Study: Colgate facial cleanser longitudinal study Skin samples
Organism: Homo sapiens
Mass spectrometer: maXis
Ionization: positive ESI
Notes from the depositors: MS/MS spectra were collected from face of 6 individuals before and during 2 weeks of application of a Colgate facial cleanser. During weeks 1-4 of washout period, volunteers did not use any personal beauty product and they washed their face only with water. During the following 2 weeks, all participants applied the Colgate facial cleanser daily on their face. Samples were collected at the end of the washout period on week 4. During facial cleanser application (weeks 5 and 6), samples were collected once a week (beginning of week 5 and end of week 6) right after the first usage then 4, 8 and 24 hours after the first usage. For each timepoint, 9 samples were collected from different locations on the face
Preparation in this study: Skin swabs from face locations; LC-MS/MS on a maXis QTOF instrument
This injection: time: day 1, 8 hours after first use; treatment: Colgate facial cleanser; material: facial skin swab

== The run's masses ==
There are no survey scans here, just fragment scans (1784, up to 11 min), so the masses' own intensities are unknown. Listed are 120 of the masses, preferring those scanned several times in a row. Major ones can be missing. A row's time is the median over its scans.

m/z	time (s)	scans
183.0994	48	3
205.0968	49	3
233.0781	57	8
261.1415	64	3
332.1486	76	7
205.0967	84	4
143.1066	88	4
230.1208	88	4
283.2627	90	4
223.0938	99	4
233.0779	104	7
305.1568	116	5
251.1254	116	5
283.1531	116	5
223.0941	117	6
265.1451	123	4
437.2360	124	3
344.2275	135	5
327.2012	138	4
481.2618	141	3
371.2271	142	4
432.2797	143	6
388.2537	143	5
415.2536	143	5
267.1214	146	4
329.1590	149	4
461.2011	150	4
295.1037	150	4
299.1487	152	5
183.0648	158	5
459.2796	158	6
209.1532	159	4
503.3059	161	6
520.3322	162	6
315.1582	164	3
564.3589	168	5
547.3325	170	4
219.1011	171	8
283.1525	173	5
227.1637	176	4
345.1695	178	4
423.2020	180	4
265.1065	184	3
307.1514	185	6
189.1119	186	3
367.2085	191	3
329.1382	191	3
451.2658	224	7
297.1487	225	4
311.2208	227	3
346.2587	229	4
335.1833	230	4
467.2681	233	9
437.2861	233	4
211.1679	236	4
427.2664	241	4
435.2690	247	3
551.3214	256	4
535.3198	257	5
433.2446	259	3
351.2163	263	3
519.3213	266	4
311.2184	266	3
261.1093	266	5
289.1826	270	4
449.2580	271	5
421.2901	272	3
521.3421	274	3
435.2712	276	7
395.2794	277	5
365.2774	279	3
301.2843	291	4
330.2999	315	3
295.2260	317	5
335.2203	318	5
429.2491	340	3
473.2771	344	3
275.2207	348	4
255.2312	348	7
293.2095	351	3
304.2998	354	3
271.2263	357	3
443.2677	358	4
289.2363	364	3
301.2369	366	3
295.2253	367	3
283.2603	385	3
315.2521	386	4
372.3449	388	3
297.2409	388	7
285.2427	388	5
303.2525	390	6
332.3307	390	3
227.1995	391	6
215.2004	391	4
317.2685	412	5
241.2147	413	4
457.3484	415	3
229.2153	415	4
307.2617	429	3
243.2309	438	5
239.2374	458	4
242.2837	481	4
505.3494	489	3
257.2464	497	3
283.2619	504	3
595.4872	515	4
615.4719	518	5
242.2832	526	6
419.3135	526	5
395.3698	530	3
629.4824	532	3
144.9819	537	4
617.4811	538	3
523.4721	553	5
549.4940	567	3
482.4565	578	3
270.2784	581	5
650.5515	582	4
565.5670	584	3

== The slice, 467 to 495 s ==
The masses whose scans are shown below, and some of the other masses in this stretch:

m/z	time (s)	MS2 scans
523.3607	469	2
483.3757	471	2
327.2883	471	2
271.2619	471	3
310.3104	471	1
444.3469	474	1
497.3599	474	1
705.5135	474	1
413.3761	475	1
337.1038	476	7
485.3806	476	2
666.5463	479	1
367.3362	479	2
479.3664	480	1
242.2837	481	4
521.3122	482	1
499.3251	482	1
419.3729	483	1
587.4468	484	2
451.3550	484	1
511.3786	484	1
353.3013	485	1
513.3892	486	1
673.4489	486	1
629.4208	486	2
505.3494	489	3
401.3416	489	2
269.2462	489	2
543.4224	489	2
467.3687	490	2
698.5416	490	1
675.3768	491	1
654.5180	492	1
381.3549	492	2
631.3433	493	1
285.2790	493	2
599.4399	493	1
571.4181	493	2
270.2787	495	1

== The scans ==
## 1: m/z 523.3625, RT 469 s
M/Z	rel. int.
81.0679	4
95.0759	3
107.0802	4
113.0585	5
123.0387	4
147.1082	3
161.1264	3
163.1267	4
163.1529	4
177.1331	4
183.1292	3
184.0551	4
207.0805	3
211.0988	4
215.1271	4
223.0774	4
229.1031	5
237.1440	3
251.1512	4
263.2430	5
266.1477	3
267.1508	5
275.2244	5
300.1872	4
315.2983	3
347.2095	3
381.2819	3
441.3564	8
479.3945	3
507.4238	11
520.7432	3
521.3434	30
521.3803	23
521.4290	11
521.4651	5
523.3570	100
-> Composition C28H52NaO7+; not identified further. A better scan would help confirm this.

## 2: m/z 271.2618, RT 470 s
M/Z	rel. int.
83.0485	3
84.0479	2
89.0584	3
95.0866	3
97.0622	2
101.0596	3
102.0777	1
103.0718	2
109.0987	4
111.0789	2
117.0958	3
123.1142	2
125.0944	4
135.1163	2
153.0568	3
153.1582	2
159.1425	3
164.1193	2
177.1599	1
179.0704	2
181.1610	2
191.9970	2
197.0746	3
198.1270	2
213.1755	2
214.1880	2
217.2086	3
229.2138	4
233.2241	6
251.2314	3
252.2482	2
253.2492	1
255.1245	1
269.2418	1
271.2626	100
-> Ion formula probably C17H35O2+.

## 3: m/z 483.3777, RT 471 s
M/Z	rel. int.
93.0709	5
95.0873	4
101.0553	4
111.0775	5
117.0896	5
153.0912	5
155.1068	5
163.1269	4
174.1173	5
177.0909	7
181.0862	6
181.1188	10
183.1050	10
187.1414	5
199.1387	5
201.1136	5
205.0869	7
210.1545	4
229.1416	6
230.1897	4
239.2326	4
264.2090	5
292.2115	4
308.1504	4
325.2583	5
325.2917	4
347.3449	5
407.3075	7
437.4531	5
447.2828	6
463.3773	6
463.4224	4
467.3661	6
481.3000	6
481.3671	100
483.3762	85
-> Ion formula probably C30H52NaO3+. A better scan would help confirm this.

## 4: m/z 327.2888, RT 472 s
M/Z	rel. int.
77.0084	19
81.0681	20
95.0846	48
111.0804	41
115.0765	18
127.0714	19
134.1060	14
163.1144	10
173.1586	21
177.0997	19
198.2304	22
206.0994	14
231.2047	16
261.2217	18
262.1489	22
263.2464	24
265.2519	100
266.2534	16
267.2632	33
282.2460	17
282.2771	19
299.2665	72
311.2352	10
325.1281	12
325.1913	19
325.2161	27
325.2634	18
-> Ion formula probably C20H39O3+. Some main peaks are unassigned, so the spectrum may be mixed.

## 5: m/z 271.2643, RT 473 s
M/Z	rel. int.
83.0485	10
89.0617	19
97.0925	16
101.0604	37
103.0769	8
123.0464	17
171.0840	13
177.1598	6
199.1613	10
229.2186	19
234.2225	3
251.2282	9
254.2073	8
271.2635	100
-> Composition C17H35O2+; not identified further. A better scan would help confirm this.

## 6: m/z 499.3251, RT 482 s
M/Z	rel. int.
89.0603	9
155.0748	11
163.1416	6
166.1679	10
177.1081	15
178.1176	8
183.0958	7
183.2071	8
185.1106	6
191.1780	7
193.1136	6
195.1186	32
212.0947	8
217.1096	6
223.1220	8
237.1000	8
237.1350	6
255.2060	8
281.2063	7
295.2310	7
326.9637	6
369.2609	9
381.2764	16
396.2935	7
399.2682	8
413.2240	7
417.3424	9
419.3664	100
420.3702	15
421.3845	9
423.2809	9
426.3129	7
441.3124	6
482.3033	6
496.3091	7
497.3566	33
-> Losses from the precursor: SO3 to 419.3664. Small ions: 89.0603 C4H9O2+. No confident formula. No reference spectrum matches.

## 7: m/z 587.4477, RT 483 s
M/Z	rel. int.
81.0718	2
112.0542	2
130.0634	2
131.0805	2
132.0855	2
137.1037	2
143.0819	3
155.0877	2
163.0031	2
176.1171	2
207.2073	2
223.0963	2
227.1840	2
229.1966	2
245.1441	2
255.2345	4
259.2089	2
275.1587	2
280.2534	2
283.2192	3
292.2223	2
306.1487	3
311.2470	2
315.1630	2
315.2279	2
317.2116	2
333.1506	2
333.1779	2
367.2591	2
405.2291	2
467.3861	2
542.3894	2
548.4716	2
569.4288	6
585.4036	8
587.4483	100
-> Losses from the precursor: C2H7N to 542.3894. Small ions: 131.0805 C5H11N2O2+. No confident formula. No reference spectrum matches.

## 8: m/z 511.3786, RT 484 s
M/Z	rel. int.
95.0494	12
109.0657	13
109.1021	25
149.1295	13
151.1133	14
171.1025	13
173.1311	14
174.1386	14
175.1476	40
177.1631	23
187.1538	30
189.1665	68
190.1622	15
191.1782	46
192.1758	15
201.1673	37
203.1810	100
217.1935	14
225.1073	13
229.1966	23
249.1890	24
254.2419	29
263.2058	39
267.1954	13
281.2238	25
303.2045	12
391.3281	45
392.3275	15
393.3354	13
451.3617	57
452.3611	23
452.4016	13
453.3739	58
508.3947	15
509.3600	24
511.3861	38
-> Composition C33H51O4+; not identified further.

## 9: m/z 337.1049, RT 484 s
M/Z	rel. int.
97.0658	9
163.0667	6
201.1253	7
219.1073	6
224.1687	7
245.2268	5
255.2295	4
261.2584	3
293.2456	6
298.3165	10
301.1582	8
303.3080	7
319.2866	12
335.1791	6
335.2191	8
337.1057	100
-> Ion formula probably C18H18NaO5+. A better scan would help confirm this.

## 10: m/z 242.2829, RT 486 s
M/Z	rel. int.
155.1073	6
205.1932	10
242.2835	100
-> Ion formula probably C16H36N+. A better scan would help confirm this.

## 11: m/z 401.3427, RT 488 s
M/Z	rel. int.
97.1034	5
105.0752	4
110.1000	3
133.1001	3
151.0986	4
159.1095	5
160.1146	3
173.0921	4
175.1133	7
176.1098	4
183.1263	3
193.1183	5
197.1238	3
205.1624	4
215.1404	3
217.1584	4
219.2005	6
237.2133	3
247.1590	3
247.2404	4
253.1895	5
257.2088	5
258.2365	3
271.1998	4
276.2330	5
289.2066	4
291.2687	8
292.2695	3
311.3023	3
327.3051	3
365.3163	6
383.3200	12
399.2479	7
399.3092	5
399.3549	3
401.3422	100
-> Composition C27H45O2+; not identified further. A better scan would help confirm this.

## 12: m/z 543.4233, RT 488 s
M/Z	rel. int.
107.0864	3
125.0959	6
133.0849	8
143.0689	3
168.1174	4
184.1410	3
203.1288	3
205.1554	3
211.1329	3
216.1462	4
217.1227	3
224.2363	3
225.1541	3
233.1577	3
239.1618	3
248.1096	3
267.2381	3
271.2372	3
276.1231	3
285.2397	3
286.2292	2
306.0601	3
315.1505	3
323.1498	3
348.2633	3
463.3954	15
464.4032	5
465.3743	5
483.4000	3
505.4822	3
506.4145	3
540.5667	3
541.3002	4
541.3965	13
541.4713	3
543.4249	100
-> Losses from the precursor: C2H4O2 to 483.4000, C6H6 to 465.3743. Small ions: 107.0864 C8H11+. No confident formula. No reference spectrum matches.

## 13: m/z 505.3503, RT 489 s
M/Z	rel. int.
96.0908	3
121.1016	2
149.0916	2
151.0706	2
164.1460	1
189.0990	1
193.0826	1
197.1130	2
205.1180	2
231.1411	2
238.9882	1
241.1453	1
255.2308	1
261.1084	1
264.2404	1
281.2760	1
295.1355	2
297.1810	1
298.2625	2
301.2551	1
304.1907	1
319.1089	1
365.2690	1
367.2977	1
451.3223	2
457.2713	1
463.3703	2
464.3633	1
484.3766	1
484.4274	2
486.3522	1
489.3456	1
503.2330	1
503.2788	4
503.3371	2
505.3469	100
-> Ion formula probably C30H49O6+. A better scan would help confirm this.

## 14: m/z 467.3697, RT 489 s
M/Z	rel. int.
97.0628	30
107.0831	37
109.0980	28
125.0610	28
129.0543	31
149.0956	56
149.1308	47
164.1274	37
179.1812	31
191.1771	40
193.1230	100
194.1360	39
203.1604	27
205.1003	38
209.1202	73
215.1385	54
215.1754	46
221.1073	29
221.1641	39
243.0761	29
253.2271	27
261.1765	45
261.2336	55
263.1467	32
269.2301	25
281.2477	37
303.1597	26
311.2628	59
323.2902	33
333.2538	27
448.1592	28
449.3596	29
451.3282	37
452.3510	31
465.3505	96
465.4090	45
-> Losses from the precursor: H2O to 449.3596. Small ions: 164.1274 C7H18NO3+. No confident formula. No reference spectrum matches.

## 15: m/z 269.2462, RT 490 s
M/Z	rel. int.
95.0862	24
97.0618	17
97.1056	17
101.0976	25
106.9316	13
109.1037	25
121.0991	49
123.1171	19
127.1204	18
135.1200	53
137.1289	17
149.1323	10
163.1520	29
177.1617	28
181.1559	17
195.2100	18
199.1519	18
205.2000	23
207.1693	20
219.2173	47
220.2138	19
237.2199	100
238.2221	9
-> Losses from the precursor: CH4O to 237.2199. Small ions: 123.1171 C9H15+, 95.0862 C7H11+. No confident formula. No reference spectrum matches.

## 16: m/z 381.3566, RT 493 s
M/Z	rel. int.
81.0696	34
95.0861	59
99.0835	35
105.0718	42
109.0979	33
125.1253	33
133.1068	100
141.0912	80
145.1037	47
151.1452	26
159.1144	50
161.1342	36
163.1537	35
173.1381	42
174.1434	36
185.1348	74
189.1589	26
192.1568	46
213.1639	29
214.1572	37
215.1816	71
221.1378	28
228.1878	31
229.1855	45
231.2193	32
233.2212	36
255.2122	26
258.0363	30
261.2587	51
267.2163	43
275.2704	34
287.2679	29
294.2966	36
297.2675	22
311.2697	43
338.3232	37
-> Small ions: 173.1381 C7H17N4O+, 163.1537 C6H19N4O+, 95.0861 C7H11+, 81.0696 C6H9+. No confident formula. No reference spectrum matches.

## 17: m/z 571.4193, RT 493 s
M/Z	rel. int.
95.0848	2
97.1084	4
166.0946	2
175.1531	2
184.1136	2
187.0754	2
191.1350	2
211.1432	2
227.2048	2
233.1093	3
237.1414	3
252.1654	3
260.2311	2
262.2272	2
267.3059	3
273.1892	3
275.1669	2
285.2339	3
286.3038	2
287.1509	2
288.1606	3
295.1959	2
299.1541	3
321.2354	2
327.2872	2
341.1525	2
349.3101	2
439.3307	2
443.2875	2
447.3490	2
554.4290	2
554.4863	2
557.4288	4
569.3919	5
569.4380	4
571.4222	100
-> Ion formula probably C30H60NaO8+. This ion alone may not settle the call.

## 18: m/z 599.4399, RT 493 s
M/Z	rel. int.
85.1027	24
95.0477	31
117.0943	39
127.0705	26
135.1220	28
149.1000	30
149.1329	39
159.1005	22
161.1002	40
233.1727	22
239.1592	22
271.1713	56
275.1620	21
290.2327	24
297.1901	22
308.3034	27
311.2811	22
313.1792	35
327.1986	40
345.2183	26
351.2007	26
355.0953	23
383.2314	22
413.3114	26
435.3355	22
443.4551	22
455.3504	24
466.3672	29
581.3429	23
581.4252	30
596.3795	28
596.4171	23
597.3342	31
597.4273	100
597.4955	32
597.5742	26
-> Small ions: 149.1329 C11H17+. No confident formula. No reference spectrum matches.

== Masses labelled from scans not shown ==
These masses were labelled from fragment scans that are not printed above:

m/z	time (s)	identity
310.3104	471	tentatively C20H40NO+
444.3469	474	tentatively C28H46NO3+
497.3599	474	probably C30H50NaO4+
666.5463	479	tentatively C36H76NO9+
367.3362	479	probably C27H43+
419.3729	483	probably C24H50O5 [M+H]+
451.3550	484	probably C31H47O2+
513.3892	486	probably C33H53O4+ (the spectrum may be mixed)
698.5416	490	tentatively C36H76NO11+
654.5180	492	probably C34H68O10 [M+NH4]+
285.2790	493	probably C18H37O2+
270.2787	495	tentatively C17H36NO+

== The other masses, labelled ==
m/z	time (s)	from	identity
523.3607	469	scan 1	probably C28H52NaO7+
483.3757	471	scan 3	tentatively C30H52NaO3+
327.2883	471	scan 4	tentatively C20H39O3+ (the spectrum may be mixed)
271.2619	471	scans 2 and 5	tentatively C17H35O2+
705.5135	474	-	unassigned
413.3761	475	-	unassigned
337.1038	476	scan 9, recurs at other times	tentatively C18H18NaO5+ (perhaps background, or a peak's tail)
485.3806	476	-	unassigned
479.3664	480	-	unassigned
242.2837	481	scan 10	tentatively C16H36N+
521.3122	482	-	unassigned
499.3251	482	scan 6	unassigned
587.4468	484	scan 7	unassigned
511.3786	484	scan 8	probably C33H51O4+
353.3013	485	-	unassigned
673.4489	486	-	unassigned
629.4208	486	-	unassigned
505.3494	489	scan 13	tentatively C30H49O6+
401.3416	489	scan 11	probably C27H45O2+
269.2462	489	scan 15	unassigned
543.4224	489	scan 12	unassigned
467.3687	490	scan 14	unassigned
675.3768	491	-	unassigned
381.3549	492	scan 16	unassigned
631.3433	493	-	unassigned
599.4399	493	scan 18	unassigned
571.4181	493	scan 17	tentatively C30H60NaO8+